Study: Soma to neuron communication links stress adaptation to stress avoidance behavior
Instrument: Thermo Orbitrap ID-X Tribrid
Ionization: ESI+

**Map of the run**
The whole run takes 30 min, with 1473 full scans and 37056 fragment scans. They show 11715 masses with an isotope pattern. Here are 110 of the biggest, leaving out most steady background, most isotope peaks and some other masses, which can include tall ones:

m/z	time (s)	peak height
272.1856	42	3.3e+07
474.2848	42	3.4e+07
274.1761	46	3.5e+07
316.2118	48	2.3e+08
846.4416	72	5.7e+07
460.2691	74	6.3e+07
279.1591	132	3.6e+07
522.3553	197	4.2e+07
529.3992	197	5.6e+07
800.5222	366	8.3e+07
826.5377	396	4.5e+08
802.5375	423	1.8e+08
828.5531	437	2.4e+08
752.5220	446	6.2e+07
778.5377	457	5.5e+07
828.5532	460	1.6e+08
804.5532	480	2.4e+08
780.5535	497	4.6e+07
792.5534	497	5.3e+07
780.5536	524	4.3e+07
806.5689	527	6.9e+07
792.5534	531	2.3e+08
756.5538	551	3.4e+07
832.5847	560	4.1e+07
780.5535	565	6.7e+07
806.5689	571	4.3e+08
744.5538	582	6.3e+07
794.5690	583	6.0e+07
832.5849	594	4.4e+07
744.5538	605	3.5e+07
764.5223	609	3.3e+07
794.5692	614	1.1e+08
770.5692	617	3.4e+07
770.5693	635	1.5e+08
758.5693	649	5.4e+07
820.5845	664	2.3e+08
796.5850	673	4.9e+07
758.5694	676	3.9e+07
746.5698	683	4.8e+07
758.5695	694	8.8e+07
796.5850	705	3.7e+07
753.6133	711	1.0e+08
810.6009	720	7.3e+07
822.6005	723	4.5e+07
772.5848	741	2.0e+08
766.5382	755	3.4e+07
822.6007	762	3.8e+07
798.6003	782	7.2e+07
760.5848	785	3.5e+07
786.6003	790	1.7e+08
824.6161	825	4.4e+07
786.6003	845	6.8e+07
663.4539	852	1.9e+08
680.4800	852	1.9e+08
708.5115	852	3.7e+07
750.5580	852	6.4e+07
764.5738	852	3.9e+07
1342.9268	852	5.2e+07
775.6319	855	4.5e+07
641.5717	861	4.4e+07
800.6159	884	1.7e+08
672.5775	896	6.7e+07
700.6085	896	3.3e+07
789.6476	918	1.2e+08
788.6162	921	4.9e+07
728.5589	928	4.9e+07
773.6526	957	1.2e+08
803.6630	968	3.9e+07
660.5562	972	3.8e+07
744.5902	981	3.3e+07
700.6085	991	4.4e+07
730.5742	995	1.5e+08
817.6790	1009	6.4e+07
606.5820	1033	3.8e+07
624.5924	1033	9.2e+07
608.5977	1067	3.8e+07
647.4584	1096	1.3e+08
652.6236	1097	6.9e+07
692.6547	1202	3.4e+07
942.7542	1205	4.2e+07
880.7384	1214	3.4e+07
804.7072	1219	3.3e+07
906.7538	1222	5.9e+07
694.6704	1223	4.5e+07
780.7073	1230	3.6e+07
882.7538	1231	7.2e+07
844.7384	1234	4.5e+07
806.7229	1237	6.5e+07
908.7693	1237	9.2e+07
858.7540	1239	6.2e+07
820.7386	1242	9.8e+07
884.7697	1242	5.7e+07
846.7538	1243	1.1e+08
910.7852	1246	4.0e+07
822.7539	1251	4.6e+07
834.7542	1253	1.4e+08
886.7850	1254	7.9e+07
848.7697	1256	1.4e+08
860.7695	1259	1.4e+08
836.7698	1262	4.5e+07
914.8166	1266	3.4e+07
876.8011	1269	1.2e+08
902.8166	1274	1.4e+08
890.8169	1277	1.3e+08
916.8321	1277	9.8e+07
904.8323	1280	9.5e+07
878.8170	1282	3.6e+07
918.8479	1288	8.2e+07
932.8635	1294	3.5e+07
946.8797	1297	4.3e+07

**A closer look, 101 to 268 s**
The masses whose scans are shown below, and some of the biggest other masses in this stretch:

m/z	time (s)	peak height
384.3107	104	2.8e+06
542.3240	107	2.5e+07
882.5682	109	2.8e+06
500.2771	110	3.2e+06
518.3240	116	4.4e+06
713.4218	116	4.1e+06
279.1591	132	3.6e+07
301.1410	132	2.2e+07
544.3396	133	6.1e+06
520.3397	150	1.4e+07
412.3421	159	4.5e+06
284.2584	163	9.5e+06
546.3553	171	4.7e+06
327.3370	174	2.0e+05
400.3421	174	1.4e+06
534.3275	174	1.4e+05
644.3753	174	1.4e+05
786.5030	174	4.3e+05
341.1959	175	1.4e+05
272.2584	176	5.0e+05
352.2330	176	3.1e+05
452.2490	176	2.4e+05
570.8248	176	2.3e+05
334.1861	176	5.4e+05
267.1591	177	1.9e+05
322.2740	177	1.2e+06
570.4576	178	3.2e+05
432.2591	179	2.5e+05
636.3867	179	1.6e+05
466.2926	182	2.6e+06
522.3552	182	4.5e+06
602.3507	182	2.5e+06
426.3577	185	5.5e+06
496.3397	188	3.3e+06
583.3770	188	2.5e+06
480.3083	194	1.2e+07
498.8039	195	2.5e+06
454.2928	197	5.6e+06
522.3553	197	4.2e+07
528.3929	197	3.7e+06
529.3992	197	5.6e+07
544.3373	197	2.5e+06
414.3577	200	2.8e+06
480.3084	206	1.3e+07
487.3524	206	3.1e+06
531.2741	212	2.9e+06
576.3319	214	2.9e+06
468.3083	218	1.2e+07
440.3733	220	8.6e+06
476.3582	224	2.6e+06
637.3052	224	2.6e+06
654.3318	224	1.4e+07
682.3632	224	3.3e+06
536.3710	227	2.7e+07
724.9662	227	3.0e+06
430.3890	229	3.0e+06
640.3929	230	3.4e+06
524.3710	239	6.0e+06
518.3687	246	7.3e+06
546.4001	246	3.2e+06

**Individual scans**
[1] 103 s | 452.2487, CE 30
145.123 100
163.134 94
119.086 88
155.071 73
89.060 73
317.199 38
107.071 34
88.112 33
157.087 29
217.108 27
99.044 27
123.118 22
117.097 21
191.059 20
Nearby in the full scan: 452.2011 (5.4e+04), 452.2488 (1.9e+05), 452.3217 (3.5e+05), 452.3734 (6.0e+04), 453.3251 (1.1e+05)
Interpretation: Best ion formula, uncertain: C20H38NO10+. The spectrum may be mixed.
Peak assignments:
  89.060: C4H9O2+
  99.044: C5H7O2+
  107.071: C4H11O3+
  119.086: C9H11+
  145.123: C8H17O2+
  155.071: C8H11O3+

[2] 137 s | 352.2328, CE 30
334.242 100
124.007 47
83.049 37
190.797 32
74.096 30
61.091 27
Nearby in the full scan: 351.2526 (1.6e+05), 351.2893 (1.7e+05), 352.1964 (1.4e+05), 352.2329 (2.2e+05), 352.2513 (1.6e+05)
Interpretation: Best ion formula, uncertain: C16H34NO7+. This scan alone may not settle the call. Much of the strong signal is not assigned to this ion. The spectrum may be mixed.

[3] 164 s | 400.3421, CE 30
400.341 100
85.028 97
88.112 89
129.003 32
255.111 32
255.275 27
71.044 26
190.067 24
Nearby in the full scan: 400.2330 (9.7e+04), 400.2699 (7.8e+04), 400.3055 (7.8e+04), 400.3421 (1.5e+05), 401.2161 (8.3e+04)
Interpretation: Ion formula C23H46NO4+; adduct and structure open.
Peak assignments:
  85.028: C4H5O2+
  88.112: C5H14N+
  400.341: C23H46NO4+ precursor

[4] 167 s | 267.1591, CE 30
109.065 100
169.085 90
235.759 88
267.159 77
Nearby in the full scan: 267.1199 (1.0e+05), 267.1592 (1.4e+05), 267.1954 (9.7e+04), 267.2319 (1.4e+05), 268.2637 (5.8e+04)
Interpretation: Ion formula C15H23O4+; adduct and structure open.
Peak assignments:
  109.065: C7H9O+ loss of C8H14O3
  169.085: C9H13O3+ loss of C6H10O
  267.159: C15H23O4+ precursor

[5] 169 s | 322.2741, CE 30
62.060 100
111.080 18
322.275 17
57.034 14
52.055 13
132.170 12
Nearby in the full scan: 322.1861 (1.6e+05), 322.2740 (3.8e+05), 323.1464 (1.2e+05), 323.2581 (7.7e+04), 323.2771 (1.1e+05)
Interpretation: Lipid: NAE 18:3 (C20H35NO2, [M+H]+).
Peak assignments:
  57.034: C3H5O+
  62.060: C2H8NO+
  111.080: C7H11O+
  322.275: C20H36NO2+ precursor

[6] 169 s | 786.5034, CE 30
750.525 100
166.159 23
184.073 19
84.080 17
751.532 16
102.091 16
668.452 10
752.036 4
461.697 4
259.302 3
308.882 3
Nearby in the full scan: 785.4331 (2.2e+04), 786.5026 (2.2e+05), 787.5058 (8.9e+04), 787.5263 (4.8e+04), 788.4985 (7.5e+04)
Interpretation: Mass differences fit HCl to 750.525. By mass alone: 166.159 C11H20N+, 102.091 C5H12NO+, 84.080 C5H10N+. Possible markers: 84.080 (lysine or pipecolate immonium).

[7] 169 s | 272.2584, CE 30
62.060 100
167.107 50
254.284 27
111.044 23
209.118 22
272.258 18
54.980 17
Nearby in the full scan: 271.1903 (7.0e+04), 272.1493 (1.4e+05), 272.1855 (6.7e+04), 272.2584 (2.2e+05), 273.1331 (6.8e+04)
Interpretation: Likely Myristoyl Ethanolamide, CCCCCCCCCCCCCC(=O)NCCO or a close isomer (C16H33NO2, [M+H]+). The spectrum may be mixed.

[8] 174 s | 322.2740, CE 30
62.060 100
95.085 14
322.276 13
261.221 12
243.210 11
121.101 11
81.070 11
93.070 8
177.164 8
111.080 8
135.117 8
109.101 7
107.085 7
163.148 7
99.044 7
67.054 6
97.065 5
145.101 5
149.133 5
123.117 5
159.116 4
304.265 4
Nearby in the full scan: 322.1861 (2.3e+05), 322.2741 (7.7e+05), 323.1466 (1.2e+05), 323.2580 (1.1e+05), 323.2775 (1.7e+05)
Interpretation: Lipid: NAE 18:3 (C20H35NO2, [M+H]+).
Peak assignments:
  62.060: C2H8NO+
  67.054: C5H7+
  81.070: C6H9+
  93.070: C7H9+
  95.085: C7H11+
  97.065: C6H9O+
  99.044: C5H7O2+
  107.085: C8H11+
  109.101: C8H13+
  111.080: C7H11O+
  121.101: C9H13+
  123.117: C9H15+ loss of C11H21NO2
  135.117: C10H15+ loss of C10H21NO2
  145.101: C11H13+
  149.133: C11H17+ loss of C9H19NO2
  159.116: C12H15+
  163.148: C12H19+ loss of C8H17NO2
  177.164: C13H21+ loss of C7H15NO2
  243.210: C18H27+
  261.221: C18H29O+ loss of C2H7NO
  322.276: C20H36NO2+ precursor

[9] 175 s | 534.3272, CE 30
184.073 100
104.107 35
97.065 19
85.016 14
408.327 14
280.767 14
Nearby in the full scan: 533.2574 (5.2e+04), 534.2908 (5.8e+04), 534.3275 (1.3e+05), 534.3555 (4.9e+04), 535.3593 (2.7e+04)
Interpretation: By mass alone: 104.107 C5H14NO+, 97.065 C6H9O+. Possible markers: 104.107 (choline).

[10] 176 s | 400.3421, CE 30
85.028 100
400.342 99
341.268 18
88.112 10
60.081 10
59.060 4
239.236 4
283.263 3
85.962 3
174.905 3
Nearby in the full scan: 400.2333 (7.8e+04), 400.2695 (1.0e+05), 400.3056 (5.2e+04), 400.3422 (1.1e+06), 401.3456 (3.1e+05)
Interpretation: [M+H]+ of CAR 16:0, C23H45NO4 (rule-based lipid annotation). Branching and the place of the chain on the backbone are not determined.
Peak assignments:
  60.081: C3H10N+
  85.028: C4H5O2+
  88.112: C5H14N+
  341.268: C20H37O4+ loss of C3H9N
  400.342: C23H46NO4+ precursor

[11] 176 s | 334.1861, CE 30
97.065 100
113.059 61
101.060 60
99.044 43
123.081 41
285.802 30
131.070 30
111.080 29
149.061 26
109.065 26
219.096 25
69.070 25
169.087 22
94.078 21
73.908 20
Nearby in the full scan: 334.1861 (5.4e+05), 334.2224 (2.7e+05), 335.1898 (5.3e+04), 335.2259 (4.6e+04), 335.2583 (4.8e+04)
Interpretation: C15H28NO7+; most likely C15H24O7 as [M+NH4]+. No structure assigned.
Peak assignments:
  69.070: C5H9+
  97.065: C6H9O+
  99.044: C5H7O2+
  101.060: C5H9O2+
  109.065: C7H9O+
  111.080: C7H11O+
  113.059: C6H9O2+
  123.081: C8H11O+
  131.070: C6H11O3+

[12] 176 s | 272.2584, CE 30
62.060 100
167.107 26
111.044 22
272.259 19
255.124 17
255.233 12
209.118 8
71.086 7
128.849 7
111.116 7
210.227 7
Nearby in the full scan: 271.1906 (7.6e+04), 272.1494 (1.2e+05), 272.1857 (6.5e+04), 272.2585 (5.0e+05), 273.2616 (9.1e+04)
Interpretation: Lipid: NAE 14:0 (C16H33NO2, [M+H]+). The spectrum gives chain length, not branching or attachment site.
Peak assignments:
  62.060: C2H8NO+
  71.086: C5H11+
  111.116: C8H15+ loss of C8H19NO2
  272.259: C16H34NO2+ precursor

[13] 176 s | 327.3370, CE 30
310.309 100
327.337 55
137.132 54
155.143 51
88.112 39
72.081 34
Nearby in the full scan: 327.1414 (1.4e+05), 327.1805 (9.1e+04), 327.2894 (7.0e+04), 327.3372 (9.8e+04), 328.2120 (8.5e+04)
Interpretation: C20H43N2O+; most likely C20H42N2O as [M+H]+. No structure assigned. The spectrum may be mixed.
Structure candidates for C20H42N2O [M+H]+, most likely first:
  palmitoylputrescine, CCCCCCCCCCCCCCCC(=O)NCCCCN (0.16)
  none of these (0.84)
Peak assignments:
  72.081: C4H10N+
  88.112: C5H14N+
  137.132: C10H17+
  155.143: C10H19O+ loss of C10H24N2
  310.309: C20H40NO+ loss of NH3
  327.337: C20H43N2O+ precursor

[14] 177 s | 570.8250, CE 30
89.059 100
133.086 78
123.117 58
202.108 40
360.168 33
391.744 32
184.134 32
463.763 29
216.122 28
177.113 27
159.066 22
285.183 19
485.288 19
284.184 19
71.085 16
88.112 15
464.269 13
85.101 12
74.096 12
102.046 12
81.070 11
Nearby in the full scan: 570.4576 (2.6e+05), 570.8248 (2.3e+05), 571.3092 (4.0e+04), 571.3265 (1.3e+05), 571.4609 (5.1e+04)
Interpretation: By mass alone: 133.086 C6H13O3+, 123.117 C9H15+, 89.059 C4H9O2+, 85.101 C6H13+, 81.070 C6H9+, 74.096 C4H12N+, 71.085 C5H11+. Possible markers: 133.086 (polyethylene glycol unit), 89.059 (polyethylene glycol unit). The spectrum may be mixed.

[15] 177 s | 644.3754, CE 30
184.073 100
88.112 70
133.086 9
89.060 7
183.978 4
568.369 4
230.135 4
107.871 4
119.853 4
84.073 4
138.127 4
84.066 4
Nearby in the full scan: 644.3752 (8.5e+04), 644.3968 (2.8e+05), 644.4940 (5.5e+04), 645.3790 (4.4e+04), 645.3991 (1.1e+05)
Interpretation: By mass alone: 133.086 C6H13O3+, 89.060 C4H9O2+, 88.112 C5H14N+. The spectrum may be mixed.

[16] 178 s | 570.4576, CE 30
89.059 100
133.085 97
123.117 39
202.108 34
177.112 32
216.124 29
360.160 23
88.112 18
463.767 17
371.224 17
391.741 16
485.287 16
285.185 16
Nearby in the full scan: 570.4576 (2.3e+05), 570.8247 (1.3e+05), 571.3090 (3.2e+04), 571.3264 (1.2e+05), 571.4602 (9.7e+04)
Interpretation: Ion formula C29H64NO9+; adduct and structure open. Class: Organooxygen compounds. This scan alone may not settle the call.
Peak assignments:
  89.059: C4H9O2+
  123.117: C9H15+
  133.085: C6H13O3+
  177.112: C8H17O4+
  202.108: C9H16NO4+
  216.124: C10H18NO4+
  285.185: C19H25O2+

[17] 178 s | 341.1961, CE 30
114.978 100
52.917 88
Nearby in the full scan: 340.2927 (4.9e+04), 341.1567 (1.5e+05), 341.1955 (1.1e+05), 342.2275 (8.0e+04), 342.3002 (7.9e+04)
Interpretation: Best ion formula, uncertain: C18H29O6+. This scan alone may not settle the call. The spectrum may be mixed.

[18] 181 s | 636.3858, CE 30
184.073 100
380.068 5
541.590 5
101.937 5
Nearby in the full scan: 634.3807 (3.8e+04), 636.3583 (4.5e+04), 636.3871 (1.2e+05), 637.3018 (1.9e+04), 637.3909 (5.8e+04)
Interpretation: Best ion formula, uncertain: C31H59NO10P+.
Peak assignments:
  184.073: C5H15NO4P+

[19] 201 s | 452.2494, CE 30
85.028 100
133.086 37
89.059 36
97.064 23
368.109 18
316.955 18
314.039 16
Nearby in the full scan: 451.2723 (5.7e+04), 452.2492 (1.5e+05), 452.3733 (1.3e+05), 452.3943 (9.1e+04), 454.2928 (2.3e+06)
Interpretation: Tentative formulas, best first: C20H38NO10+ 0.61. If C20H38NO10+: fragments: 133.086 C6H13O3+, 97.064 C6H9O+, 89.059 C4H9O2+, 85.028 C4H5O2+. The spectrum may be mixed.

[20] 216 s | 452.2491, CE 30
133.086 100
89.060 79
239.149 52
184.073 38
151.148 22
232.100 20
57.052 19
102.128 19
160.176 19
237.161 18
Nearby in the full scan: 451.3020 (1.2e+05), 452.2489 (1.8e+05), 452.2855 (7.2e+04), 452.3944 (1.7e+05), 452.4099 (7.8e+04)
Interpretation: By mass alone: 151.148 C11H19+, 133.086 C6H13O3+, 102.128 C6H16N+, 89.060 C4H9O2+. Possible markers: 133.086 (polyethylene glycol unit), 89.060 (polyethylene glycol unit). The spectrum may be mixed.

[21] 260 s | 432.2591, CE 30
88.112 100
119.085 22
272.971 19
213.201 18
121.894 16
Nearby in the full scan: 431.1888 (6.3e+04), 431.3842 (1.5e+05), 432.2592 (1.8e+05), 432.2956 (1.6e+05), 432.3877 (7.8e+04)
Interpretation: By mass alone: 119.085 C9H11+, 88.112 C5H14N+. The spectrum may be mixed.

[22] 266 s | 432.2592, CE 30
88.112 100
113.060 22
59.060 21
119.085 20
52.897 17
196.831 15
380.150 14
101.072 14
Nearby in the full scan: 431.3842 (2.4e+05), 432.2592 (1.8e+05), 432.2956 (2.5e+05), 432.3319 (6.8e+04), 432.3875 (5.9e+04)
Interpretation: By mass alone: 119.085 C9H11+, 113.060 C6H9O2+, 88.112 C5H14N+, 59.060 C2H7N2+. The spectrum may be mixed.

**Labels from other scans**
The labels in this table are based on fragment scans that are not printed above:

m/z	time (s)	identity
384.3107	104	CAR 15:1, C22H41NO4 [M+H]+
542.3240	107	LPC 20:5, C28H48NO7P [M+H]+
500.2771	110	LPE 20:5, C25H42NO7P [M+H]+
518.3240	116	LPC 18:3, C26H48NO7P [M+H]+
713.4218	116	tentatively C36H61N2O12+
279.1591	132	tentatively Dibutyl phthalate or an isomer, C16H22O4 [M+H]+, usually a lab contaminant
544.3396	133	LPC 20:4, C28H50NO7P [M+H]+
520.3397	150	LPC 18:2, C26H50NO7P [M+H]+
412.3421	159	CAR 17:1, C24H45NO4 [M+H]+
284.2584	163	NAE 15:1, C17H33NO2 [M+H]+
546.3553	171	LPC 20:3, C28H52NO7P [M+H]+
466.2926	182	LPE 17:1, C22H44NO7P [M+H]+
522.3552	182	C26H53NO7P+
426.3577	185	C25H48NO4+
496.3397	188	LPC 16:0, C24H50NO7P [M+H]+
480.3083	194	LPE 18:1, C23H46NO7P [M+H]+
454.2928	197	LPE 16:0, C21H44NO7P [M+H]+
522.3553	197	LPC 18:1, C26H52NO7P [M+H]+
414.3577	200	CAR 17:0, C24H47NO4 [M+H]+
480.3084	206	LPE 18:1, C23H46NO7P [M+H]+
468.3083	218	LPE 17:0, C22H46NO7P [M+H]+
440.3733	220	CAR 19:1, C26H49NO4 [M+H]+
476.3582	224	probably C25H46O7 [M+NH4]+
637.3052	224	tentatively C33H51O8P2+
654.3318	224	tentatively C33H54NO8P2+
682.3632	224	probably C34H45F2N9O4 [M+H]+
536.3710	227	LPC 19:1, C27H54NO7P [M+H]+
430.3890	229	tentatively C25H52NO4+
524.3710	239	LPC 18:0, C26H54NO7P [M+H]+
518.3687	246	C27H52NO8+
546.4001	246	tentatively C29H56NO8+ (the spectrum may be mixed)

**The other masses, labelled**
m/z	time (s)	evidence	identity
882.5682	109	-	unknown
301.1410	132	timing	probably [M+Na]+ of the molecule that gives 279.1591 (tentatively Dibutyl phthalate or an isomer), usually a lab contaminant
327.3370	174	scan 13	probably C20H42N2O [M+H]+ (the spectrum may be mixed)
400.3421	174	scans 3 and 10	CAR 16:0, C23H45NO4 [M+H]+
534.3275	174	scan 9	unknown
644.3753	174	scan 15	unknown
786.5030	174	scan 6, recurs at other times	unknown (perhaps background, or a peak's tail)
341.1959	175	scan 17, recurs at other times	tentatively C18H29O6+ (the spectrum may be mixed) (perhaps background, or a peak's tail)
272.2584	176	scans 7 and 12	likely Myristoyl Ethanolamide or an isomer, C16H33NO2 [M+H]+ (the spectrum may be mixed)
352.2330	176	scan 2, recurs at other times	tentatively C16H34NO7+ (the spectrum may be mixed) (perhaps background, or a peak's tail)
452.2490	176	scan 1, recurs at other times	tentatively C20H38NO10+ (the spectrum may be mixed) (perhaps background, or a peak's tail)
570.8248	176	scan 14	unknown
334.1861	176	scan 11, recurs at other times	probably C15H24O7 [M+NH4]+ (perhaps background, or a peak's tail)
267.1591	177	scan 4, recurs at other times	C15H23O4+ (perhaps background, or a peak's tail)
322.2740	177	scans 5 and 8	NAE 18:3, C20H35NO2 [M+H]+
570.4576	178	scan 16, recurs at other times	probably C29H64NO9+ (perhaps background, or a peak's tail)
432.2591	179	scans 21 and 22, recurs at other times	unknown (perhaps background, or a peak's tail)
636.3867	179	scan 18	tentatively C31H59NO10P+
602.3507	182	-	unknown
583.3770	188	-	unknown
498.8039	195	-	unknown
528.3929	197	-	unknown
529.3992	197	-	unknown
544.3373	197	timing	probably [M+Na]+ of the molecule that gives 522.3553 (LPC 18:1)
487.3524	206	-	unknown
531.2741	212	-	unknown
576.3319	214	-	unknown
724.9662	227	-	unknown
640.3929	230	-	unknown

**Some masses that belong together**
- At 132 s, 2 masses probably come from one molecule, tentatively Dibutyl phthalate or an isomer (C16H22O4), usually a lab contaminant: 279.1591 [M+H]+ and 301.1410 [M+Na]+.
- At 197 s, 2 masses probably come from one molecule, LPC 18:1 (C26H52NO7P): 522.3553 [M+H]+ and 544.3373 [M+Na]+.